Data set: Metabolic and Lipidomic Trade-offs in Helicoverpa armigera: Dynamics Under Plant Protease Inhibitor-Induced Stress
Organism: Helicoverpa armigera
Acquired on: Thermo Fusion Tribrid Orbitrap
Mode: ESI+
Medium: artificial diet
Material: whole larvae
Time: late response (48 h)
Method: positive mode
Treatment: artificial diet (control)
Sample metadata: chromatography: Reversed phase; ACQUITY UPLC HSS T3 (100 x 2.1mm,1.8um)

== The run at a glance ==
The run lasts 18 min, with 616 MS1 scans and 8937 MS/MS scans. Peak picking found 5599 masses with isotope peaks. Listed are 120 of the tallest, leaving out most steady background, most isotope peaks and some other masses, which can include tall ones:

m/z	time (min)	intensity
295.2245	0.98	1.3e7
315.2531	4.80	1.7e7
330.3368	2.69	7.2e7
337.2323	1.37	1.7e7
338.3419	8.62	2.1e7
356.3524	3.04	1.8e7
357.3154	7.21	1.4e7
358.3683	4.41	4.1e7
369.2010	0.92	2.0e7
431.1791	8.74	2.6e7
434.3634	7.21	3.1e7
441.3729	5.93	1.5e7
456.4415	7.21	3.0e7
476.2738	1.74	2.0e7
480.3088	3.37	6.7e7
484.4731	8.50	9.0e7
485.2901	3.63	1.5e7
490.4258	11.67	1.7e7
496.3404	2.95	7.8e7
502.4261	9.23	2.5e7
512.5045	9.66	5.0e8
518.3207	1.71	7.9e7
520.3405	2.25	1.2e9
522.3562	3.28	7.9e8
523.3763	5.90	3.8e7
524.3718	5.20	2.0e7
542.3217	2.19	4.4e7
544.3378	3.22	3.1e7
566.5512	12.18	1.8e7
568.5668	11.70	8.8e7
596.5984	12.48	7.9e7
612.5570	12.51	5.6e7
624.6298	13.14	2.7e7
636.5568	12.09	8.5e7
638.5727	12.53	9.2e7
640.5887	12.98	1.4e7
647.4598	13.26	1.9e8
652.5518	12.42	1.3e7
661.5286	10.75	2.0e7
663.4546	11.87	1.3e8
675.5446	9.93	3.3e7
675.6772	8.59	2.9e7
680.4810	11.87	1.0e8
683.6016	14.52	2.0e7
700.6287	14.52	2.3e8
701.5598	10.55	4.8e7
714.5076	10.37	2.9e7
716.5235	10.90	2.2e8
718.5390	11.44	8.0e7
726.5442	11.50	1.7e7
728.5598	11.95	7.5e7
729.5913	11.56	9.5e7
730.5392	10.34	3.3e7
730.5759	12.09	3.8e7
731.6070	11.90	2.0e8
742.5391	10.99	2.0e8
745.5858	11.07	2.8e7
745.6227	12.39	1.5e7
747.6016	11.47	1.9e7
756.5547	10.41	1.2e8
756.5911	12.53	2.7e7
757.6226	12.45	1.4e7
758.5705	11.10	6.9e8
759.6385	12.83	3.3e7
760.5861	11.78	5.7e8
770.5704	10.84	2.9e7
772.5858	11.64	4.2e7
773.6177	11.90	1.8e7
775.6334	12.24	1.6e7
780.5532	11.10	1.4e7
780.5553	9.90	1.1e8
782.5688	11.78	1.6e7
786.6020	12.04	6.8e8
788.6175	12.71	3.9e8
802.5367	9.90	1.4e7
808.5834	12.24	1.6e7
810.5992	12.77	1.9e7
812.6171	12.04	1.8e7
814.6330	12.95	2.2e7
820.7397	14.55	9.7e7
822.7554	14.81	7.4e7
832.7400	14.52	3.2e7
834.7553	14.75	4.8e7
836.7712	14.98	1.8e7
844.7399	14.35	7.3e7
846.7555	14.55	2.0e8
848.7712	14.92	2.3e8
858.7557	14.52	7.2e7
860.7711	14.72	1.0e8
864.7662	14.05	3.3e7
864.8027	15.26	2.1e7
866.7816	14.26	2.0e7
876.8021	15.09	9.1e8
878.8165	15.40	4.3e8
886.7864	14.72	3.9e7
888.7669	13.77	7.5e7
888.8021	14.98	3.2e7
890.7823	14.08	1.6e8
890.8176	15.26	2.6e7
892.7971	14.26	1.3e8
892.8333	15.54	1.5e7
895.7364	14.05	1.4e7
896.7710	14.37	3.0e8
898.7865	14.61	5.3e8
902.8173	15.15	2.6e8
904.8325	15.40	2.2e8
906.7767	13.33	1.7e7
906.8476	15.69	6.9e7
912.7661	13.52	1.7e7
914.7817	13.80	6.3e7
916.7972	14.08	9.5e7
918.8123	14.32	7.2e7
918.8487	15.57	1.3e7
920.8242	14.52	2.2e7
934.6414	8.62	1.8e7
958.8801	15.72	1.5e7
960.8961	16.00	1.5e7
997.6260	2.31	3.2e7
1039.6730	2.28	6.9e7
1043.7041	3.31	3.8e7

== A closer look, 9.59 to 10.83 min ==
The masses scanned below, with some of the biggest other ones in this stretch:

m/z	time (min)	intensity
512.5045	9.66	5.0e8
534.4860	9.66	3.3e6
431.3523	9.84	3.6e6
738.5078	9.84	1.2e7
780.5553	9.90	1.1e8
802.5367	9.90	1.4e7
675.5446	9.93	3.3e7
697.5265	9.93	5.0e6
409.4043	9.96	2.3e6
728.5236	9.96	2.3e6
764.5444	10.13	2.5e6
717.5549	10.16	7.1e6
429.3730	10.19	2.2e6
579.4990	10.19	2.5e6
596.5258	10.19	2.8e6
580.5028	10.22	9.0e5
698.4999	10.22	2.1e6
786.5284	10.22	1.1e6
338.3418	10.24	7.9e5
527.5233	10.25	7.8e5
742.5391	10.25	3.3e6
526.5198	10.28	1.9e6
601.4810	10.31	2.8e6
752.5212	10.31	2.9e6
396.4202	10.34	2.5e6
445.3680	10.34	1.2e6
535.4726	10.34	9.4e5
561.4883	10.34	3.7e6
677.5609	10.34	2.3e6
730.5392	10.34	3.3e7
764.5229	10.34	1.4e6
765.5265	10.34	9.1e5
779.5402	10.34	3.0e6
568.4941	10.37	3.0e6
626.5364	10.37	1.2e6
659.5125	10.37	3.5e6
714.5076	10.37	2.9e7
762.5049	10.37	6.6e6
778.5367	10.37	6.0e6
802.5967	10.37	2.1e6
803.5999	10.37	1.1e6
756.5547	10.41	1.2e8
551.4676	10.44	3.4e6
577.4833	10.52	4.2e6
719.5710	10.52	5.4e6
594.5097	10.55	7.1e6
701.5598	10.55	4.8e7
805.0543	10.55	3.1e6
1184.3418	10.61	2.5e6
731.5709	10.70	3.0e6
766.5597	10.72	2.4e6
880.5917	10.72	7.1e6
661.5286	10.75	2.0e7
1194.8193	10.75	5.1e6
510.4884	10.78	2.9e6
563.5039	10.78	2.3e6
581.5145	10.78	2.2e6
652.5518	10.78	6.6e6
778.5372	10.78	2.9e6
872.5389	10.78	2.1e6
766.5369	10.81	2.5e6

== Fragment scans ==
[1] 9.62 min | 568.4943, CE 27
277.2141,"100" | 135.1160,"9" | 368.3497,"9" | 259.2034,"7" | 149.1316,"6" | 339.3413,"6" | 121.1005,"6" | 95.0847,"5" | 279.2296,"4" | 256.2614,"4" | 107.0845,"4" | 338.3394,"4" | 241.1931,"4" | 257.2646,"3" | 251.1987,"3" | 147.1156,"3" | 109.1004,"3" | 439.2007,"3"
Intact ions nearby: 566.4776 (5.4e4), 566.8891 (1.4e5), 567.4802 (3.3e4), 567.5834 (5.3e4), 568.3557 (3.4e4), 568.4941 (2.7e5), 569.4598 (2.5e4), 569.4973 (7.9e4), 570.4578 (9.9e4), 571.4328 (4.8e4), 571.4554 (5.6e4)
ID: C34H66NO5+; most likely C34H62O5 as [M+NH4]+. No structure assigned. (p = 0.96). Likely class: Fatty Acyls.
Peak assignments:
  m/z 368.3497 C23H46NO2+
  m/z 279.2296 C18H31O2+
  m/z 277.2141 C18H29O2+
  m/z 259.2034 C18H27O+
  m/z 149.1316 C11H17+
  m/z 135.1160 C10H15+
  m/z 121.1005 C9H13+
  m/z 95.0847 C7H11+

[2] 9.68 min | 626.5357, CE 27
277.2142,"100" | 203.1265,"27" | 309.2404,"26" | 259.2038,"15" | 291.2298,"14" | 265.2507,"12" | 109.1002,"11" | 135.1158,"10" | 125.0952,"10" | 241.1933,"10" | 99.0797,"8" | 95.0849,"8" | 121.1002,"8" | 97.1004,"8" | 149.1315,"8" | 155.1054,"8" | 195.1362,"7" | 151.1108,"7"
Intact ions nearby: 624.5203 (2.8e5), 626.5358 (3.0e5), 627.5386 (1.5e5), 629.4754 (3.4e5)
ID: C37H72NO6+; most likely C37H68O6 as [M+NH4]+. No structure assigned. (p = 0.82).
Peak assignments:
  m/z 309.2404 C19H33O3+
  m/z 291.2298 C19H31O2+
  m/z 277.2142 C18H29O2+
  m/z 265.2507 C18H33O+
  m/z 259.2038 C18H27O+
  m/z 241.1933 C18H25+
  m/z 203.1265 C10H19O4+
  m/z 195.1362 C12H19O2+
  m/z 155.1054 C9H15O2+
  m/z 151.1108 C10H15O+
  m/z 149.1315 C11H17+
  m/z 135.1158 C10H15+
  m/z 125.0952 C8H13O+
  m/z 121.1002 C9H13+
  m/z 109.1002 C8H13+
  m/z 99.0797 C6H11O+
  m/z 97.1004 C7H13+
  m/z 95.0849 C7H11+

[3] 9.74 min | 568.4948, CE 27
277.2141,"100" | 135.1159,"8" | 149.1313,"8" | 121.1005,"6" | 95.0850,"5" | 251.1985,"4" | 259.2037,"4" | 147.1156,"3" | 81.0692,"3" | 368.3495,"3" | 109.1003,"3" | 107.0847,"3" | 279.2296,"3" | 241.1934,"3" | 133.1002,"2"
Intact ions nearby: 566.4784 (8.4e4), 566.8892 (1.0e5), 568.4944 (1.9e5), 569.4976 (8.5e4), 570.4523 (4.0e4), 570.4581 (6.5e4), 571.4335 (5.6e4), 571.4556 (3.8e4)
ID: C34H66NO5+; most likely C34H62O5 as [M+NH4]+. No structure assigned. (p = 0.96). Likely class: Fatty Acyls.
Peak assignments:
  m/z 277.2141 C18H29O2+
  m/z 149.1313 C11H17+
  m/z 135.1159 C10H15+
  m/z 121.1005 C9H13+
  m/z 95.0850 C7H11+

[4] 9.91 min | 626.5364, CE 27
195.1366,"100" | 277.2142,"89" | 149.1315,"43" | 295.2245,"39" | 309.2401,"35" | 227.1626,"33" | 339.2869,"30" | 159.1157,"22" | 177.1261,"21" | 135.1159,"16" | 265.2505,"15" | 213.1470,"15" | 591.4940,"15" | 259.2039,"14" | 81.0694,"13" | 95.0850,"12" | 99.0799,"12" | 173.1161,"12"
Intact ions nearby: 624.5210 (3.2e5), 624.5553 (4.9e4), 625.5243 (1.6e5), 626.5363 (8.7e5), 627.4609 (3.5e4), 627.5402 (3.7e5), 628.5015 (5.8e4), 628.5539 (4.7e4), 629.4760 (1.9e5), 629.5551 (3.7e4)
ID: C37H72NO6+; most likely C37H68O6 as [M+NH4]+. No structure assigned. (p = 0.74).
Peak assignments:
  m/z 591.4940 C37H67O5+ (H2O + NH3 lost)
  m/z 339.2869 C21H39O3+
  m/z 309.2401 C19H33O3+
  m/z 295.2245 C18H31O3+
  m/z 277.2142 C18H29O2+
  m/z 265.2505 C18H33O+
  m/z 259.2039 C18H27O+
  m/z 227.1626 C13H23O3+
  m/z 213.1470 C12H21O3+
  m/z 195.1366 C12H19O2+
  m/z 177.1261 C12H17O+
  m/z 173.1161 C9H17O3+
  m/z 159.1157 C12H15+
  m/z 149.1315 C11H17+
  m/z 135.1159 C10H15+
  m/z 99.0799 C6H11O+
  m/z 95.0850 C7H11+
  m/z 81.0694 C6H9+

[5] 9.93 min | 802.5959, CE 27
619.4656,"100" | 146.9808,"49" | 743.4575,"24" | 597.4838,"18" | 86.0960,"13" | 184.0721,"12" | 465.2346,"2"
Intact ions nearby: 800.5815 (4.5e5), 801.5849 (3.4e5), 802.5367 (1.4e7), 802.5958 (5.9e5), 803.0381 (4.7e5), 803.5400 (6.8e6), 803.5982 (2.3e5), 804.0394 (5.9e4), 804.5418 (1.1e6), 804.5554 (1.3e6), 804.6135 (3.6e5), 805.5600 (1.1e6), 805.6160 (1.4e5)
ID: Likely the lipid PC 36:2;O (C44H84NO9P, [M+H]+). A better scan would help confirm this. (p = 0.87) The spectrum may be mixed.
Peak assignments:
  m/z 619.4656 C34H68O7P+
  m/z 184.0721 C5H15NO4P+
  m/z 86.0960 C5H12N+

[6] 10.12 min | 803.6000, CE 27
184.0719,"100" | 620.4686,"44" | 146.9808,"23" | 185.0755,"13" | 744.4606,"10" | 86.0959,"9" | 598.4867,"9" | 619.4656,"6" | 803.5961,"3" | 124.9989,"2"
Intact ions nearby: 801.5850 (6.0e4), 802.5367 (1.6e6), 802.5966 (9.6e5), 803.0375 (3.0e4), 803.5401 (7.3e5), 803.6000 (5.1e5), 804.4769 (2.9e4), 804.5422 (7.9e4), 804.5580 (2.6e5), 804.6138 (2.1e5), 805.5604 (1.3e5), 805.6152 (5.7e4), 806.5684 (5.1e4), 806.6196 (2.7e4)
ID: Likely the lipid PC 36:2;O (C44H84NO9P, [M+H]+). The selected precursor is its M+1 isotope peak. (p = 0.87) The spectrum may be mixed.

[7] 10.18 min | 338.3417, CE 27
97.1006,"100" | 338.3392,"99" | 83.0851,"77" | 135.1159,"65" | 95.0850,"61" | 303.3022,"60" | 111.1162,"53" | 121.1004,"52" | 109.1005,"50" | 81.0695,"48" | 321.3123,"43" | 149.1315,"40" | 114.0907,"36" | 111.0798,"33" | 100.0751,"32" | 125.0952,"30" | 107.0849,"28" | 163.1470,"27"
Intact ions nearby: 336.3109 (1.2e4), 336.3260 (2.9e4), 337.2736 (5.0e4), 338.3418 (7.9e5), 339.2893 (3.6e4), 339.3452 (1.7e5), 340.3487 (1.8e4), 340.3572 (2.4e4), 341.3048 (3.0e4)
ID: C22H44NO+; most likely C22H43NO as [M+H]+. No structure assigned. (p = 0.98). Likely class: Fatty Acyls.
Peak assignments:
  m/z 338.3392 C22H44NO+ (precursor)
  m/z 321.3123 C22H41O+ (NH3 lost)
  m/z 303.3022 C22H39+ (H2O + NH3 lost)
  m/z 163.1470 C12H19+
  m/z 149.1315 C11H17+
  m/z 135.1159 C10H15+
  m/z 125.0952 C8H13O+
  m/z 121.1004 C9H13+
  m/z 114.0907 C6H12NO+
  m/z 111.1162 C8H15+
  m/z 111.0798 C7H11O+
  m/z 109.1005 C8H13+
  m/z 107.0849 C8H11+
  m/z 100.0751 C5H10NO+
  m/z 97.1006 C7H13+
  m/z 95.0850 C7H11+
  m/z 83.0851 C6H11+
  m/z 81.0695 C6H9+

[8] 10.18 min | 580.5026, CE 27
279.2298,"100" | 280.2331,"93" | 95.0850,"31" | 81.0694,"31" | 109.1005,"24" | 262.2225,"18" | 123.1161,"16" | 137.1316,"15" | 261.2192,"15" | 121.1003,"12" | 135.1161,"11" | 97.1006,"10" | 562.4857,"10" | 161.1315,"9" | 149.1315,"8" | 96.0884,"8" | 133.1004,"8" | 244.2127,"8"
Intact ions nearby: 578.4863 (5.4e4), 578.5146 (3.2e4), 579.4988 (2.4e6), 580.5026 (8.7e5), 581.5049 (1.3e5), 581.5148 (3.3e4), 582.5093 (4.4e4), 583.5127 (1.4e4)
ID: C36H67O5+; most likely C36H66O5 as [M+H]+. No structure assigned. (p = 0.88) Likely class: Fatty Acyls. The selected precursor is its M+1 isotope peak.

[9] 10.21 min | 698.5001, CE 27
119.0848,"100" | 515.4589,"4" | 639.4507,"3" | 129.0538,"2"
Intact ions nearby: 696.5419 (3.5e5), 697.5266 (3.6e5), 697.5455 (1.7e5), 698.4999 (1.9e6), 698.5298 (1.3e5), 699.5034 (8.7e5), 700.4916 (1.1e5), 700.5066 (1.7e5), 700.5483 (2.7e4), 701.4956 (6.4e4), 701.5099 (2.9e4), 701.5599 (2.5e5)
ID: Best ion formula, uncertain: C42H68NO7+. (p = 0.72).
Structure candidates for C42H64O7 [M+NH4]+, most likely first:
  CCCCCCCCCCCCCCCCCC(=O)OCC(O)C1OC(c2ccc(C)c(C)c2)OC2COC(c3ccc(C)c(C)c3)OC21: 0.33
  something else: 0.67
Peak assignments:
  m/z 119.0848 C9H11+

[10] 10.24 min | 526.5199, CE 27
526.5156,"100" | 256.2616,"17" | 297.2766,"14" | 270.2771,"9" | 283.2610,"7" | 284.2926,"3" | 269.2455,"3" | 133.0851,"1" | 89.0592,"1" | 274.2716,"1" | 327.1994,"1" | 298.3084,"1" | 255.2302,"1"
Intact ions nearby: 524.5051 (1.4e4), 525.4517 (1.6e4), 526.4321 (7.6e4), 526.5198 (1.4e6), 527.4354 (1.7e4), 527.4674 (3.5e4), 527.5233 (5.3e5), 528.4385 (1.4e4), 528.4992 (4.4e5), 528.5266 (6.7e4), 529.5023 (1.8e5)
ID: Best ion formula, uncertain: C33H68NO3+. (p = 0.77).
Peak assignments:
  m/z 526.5156 C33H68NO3+ (precursor)
  m/z 297.2766 C19H37O2+
  m/z 284.2926 C18H38NO+
  m/z 283.2610 C18H35O2+
  m/z 270.2771 C17H36NO+
  m/z 269.2455 C17H33O2+
  m/z 256.2616 C16H34NO+

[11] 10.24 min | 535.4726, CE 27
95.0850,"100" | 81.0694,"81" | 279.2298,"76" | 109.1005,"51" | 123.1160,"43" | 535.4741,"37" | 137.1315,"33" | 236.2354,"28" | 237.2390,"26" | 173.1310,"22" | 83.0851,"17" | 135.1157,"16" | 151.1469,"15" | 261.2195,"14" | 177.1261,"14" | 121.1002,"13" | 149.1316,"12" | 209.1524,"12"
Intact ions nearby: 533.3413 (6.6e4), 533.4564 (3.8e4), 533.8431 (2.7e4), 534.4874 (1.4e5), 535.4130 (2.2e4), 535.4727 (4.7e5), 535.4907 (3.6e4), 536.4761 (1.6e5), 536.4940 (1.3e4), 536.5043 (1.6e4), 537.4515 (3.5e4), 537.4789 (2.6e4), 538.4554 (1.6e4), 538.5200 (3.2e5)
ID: The ion is C34H63O4+. (p = 0.92).
Peak assignments:
  m/z 535.4741 C34H63O4+ (precursor)
  m/z 279.2298 C18H31O2+
  m/z 261.2195 C18H29O+
  m/z 209.1524 C13H21O2+
  m/z 177.1261 C12H17O+
  m/z 173.1310 C13H17+
  m/z 151.1469 C11H19+
  m/z 149.1316 C11H17+
  m/z 137.1315 C10H17+
  m/z 135.1157 C10H15+
  m/z 123.1160 C9H15+
  m/z 121.1002 C9H13+
  m/z 109.1005 C8H13+
  m/z 95.0850 C7H11+
  m/z 83.0851 C6H11+
  m/z 81.0694 C6H9+

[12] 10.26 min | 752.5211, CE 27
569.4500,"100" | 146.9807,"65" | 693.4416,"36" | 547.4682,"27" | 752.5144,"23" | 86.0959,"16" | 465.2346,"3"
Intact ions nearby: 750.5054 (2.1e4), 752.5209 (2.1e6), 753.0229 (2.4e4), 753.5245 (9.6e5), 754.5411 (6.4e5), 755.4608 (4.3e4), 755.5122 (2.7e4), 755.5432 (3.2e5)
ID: C40H76NNaO8P+; most likely C40H76NO8P as [M+Na]+. No structure assigned. (p = 0.98). Likely class: Glycerophospholipids.
Peak assignments:
  m/z 752.5144 C40H76NNaO8P+ (precursor)
  m/z 693.4416 C37H67NaO8P+ (C3H9N lost)
  m/z 146.9807 C2H5NaO4P+
  m/z 86.0959 C5H12N+

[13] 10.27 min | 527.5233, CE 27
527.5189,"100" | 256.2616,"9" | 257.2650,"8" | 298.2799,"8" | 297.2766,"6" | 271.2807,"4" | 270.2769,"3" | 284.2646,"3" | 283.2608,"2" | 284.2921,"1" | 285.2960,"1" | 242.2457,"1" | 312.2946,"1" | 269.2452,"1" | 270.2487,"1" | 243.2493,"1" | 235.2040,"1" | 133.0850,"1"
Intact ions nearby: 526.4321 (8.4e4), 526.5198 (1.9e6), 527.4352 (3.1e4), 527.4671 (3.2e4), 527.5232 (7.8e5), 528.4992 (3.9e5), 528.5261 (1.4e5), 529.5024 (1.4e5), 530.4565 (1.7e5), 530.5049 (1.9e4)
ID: Best ion formula, uncertain: C33H68NO3+. The selected precursor is its M+1 isotope peak.

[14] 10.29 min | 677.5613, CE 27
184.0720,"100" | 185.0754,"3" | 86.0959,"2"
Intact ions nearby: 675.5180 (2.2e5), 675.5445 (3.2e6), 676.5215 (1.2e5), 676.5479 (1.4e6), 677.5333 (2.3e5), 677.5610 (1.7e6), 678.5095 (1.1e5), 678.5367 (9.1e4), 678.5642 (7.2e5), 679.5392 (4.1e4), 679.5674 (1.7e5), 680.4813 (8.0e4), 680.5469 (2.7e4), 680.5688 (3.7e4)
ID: Level 3: SM 32:0;O2 | C37H77N2O6P | [M+H]+.
Peak assignments:
  m/z 184.0720 C5H15NO4P+

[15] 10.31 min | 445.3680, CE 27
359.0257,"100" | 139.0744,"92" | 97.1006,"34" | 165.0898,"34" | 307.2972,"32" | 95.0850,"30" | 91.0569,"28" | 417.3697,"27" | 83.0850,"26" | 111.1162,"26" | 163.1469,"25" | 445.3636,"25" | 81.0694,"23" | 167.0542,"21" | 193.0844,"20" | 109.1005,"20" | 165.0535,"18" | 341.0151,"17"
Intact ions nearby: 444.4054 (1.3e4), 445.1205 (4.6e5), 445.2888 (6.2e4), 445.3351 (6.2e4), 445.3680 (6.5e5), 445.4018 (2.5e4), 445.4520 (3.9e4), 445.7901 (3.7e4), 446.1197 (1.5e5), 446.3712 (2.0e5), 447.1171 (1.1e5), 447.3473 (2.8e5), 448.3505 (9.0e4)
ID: C29H49O3+; most likely C29H48O3 as [M+H]+. No structure assigned. (p = 0.74) The spectrum may be mixed.
Structure candidates for C29H48O3 [M+H]+, most likely first:
  CCCCCCCCCCCCCCCCCCC=CC(=O)c1ccc(OC)c(OC)c1 (in silico): 0.10
  CC(=CC(=O)c1c(C)c(O)c(C)c(C)c1O)CCCC(C)CCCC(C)CCCC(C)C: 0.07
  something else: 0.83
Peak assignments:
  m/z 445.3636 C29H49O3+ (precursor)
  m/z 417.3697 C28H49O2+ (CO lost)
  m/z 307.2972 C21H39O+
  m/z 193.0844 C11H13O3+
  m/z 165.0898 C10H13O2+
  m/z 165.0535 C9H9O3+
  m/z 163.1469 C12H19+
  m/z 139.0744 C8H11O2+
  m/z 111.1162 C8H15+
  m/z 109.1005 C8H13+
  m/z 97.1006 C7H13+
  m/z 95.0850 C7H11+
  m/z 83.0850 C6H11+
  m/z 81.0694 C6H9+

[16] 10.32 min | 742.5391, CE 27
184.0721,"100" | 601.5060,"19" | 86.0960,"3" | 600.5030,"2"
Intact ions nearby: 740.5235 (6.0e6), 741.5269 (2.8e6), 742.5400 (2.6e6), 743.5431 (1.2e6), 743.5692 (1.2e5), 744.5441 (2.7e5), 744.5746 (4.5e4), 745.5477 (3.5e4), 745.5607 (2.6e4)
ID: The ion is C41H77NO8P+. (p = 1.00). Likely class: Glycerophospholipids.
Peak assignments:
  m/z 184.0721 C5H15NO4P+

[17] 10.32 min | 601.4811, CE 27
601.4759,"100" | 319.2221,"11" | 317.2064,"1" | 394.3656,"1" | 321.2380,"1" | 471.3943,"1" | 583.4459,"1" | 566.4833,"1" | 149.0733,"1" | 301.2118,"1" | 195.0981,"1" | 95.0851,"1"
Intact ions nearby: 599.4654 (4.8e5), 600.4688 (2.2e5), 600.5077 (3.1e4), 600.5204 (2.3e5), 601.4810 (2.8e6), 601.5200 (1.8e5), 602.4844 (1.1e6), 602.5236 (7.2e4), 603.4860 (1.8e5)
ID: Best ion formula, uncertain: C36H66NaO5+. This ion alone may not settle the call. (p = 0.59).
Peak assignments:
  m/z 601.4759 C36H66NaO5+ (precursor)
  m/z 321.2380 C18H34NaO3+
  m/z 319.2221 C18H32NaO3+
  m/z 317.2064 C18H30NaO3+
  m/z 301.2118 C18H30NaO2+
  m/z 195.0981 C9H16NaO3+
  m/z 95.0851 C7H11+

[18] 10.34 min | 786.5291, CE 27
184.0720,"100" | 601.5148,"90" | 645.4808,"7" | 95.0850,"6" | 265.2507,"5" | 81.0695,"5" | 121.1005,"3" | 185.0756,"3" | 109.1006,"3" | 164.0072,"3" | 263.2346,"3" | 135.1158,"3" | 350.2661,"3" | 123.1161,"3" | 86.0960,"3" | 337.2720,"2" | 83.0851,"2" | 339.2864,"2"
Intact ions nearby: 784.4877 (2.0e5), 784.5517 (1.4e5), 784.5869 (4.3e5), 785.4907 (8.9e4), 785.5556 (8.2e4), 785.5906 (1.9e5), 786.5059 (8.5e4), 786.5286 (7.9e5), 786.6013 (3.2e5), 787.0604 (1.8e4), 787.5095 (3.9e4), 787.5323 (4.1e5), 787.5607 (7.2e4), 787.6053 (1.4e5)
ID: Lipid: PS 36:3 (C42H76NO10P, [M+H]+).
Peak assignments:
  m/z 645.4808 C36H70O7P+
  m/z 601.5148 C39H69O4+
  m/z 265.2507 C18H33O+
  m/z 95.0850 C7H11+
  m/z 81.0695 C6H9+

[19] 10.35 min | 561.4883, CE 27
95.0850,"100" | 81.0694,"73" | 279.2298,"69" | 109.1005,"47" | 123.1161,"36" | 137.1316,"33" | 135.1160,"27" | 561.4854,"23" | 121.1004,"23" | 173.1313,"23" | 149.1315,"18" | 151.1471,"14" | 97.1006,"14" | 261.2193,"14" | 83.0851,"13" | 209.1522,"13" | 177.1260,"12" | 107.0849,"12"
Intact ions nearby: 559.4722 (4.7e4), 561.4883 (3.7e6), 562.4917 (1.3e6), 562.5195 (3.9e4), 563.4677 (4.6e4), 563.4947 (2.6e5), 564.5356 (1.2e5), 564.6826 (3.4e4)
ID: The ion is C36H65O4+. (p = 1.00). Likely class: Fatty Acyls.
Peak assignments:
  m/z 561.4854 C36H65O4+ (precursor)
  m/z 279.2298 C18H31O2+
  m/z 261.2193 C18H29O+
  m/z 209.1522 C13H21O2+
  m/z 177.1260 C12H17O+
  m/z 173.1313 C13H17+
  m/z 151.1471 C11H19+
  m/z 149.1315 C11H17+
  m/z 137.1316 C10H17+
  m/z 135.1160 C10H15+
  m/z 123.1161 C9H15+
  m/z 121.1004 C9H13+
  m/z 109.1005 C8H13+
  m/z 107.0849 C8H11+
  m/z 97.1006 C7H13+
  m/z 95.0850 C7H11+
  m/z 83.0851 C6H11+
  m/z 81.0694 C6H9+

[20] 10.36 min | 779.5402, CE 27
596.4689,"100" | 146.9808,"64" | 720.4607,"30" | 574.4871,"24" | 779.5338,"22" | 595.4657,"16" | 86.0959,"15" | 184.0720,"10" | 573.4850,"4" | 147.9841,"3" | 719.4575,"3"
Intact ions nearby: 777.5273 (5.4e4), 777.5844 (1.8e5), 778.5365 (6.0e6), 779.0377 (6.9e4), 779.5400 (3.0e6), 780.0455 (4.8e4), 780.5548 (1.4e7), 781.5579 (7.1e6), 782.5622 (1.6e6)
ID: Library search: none. No formula scored well. Neutral losses: C3H9N to 720.4607. Fragments with one fitting formula: 86.0959 C5H12N+.

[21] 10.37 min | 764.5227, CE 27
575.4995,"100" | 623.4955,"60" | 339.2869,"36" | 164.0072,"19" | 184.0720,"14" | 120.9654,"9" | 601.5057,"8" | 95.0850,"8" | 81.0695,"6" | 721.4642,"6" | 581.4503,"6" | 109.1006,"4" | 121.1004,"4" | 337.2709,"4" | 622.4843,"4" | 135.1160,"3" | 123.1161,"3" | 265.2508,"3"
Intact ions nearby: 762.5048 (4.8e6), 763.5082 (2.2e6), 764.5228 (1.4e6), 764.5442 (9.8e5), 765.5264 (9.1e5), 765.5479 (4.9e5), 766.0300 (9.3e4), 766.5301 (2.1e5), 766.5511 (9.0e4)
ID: Likely the lipid PE 36:3 (C41H76NO8P, [M+Na]+). This ion alone may not settle the call. (p = 0.77).
Peak assignments:
  m/z 623.4955 C39H68NaO4+
  m/z 339.2869 C21H39O3+
  m/z 164.0072 C2H8NNaO4P+
  m/z 121.1004 C9H13+
  m/z 109.1006 C8H13+
  m/z 95.0850 C7H11+
  m/z 81.0695 C6H9+

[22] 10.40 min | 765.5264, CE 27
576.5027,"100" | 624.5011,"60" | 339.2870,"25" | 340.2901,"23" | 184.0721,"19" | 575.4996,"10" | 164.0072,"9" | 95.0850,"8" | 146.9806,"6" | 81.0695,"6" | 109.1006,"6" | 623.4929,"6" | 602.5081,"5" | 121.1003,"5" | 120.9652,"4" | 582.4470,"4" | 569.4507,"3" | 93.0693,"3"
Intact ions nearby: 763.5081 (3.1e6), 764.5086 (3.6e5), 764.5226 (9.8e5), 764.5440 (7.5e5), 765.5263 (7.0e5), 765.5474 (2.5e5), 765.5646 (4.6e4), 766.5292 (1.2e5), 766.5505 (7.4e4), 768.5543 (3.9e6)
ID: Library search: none. No formula scored well. Neutral losses: C2H8NO4P to 624.5011. Fragments with one fitting formula: 109.1006 C8H13+, 95.0850 C7H11+, 81.0695 C6H9+.

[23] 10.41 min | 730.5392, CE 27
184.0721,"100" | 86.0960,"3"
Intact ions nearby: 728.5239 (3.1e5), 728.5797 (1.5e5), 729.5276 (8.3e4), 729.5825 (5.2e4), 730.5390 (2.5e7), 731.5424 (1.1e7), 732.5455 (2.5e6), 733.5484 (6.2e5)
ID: Comes out with scan 12, and the two masses fit one molecule, C40H76NO8P, as [M+Na]+ there and [M+H]+ here. The ion is then C40H77NO8P+.
Peak assignments:
  m/z 184.0721 C5H15NO4P+

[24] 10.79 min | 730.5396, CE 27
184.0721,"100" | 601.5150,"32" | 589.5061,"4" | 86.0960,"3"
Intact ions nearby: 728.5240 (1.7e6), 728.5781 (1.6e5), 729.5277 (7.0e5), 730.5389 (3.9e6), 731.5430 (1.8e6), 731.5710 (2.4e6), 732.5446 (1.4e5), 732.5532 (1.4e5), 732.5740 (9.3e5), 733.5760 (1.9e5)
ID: This mass peaks at the same time as that of scan 12, and together they fit one molecule, C40H76NO8P, as [M+Na]+ there and [M+H]+ here. Level 3: PC 32:2 | C40H76NO8P | [M+H]+.
Peak assignments:
  m/z 601.5150 C39H69O4+
  m/z 184.0721 C5H15NO4P+

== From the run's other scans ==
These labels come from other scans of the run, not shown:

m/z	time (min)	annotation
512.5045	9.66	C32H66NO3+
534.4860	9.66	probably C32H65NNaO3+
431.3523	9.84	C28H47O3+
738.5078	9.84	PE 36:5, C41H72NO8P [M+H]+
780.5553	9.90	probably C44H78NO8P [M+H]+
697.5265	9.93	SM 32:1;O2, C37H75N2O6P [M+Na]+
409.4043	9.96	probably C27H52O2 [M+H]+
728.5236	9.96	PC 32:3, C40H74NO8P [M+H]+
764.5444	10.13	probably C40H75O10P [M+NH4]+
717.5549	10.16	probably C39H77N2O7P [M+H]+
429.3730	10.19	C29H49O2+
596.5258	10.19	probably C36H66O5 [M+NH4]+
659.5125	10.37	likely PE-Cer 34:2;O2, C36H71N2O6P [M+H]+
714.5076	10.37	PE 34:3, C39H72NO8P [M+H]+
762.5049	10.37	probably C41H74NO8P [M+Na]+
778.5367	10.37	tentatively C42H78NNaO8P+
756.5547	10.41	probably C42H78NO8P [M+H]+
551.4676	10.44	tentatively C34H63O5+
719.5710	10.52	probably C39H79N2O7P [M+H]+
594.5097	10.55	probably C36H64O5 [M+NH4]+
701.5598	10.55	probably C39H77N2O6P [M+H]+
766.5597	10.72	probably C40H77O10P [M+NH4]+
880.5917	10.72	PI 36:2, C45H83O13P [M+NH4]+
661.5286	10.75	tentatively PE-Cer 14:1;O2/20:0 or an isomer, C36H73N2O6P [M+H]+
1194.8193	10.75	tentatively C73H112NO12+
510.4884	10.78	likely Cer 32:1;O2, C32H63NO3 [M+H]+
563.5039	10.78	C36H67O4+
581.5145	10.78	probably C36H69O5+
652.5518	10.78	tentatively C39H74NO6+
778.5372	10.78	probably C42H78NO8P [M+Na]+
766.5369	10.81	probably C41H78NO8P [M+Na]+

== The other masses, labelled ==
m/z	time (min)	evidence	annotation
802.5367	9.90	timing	probably [M+Na]+ of the molecule that gives 780.5553 (C44H78NO8P)
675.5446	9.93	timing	probably [M+H]+ of the molecule that gives 697.5265 (SM 32:1;O2)
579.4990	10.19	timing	probably [M+H]+ of the molecule that gives 596.5258 (C36H66O5)
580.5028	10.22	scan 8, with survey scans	probably an isotope peak of 579.4990
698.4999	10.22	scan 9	tentatively C42H68NO7+
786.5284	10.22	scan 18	PS 36:3, C42H76NO10P [M+H]+
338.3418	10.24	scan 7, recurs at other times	probably C22H43NO [M+H]+ (perhaps background, or a peak's tail)
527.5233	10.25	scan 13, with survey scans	probably an isotope peak of 526.5198
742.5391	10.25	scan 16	C41H77NO8P+
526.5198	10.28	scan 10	tentatively C33H68NO3+
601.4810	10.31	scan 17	tentatively C36H66NaO5+
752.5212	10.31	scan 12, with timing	probably [M+Na]+ of the molecule that gives 730.5392 (PC 32:2)
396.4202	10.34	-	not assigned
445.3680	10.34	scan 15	probably C29H48O3 [M+H]+ (the spectrum may be mixed)
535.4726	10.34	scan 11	C34H63O4+
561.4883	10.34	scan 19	C36H65O4+
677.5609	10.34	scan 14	SM 32:0;O2, C37H77N2O6P [M+H]+
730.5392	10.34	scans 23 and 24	PC 32:2, C40H76NO8P [M+H]+
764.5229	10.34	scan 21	likely PE 36:3, C41H76NO8P [M+Na]+
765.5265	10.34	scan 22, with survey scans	probably an isotope peak of 764.5229
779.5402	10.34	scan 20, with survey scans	probably an isotope peak of 778.5367
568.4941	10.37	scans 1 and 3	probably C34H62O5 [M+NH4]+
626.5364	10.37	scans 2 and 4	probably C37H68O6 [M+NH4]+
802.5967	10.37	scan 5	likely PC 36:2;O, C44H84NO9P [M+H]+ (the spectrum may be mixed)
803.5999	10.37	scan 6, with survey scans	probably an isotope peak of 802.5967
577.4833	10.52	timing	probably [M+H]+ of the molecule that gives 594.5097 (C36H64O5)
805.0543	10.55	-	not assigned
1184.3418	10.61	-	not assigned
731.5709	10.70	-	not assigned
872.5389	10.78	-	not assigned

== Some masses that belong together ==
- At 9.90 min, 2 masses probably come from one molecule, C44H78NO8P: 780.5553 [M+H]+ and 802.5367 [M+Na]+.
- At 9.93 min, 2 masses probably come from one molecule, SM 32:1;O2 (C37H75N2O6P): 697.5265 [M+Na]+ and 675.5446 [M+H]+.
- At 10.19 min, 2 masses probably come from one molecule, C36H66O5: 596.5258 [M+NH4]+ and 579.4990 [M+H]+.
- At 10.34 min, 2 masses probably come from one molecule, PC 32:2 (C40H76NO8P): 730.5392 [M+H]+ and 752.5212 [M+Na]+.
- At 10.55 min, 2 masses probably come from one molecule, C36H64O5: 594.5097 [M+NH4]+ and 577.4833 [M+H]+.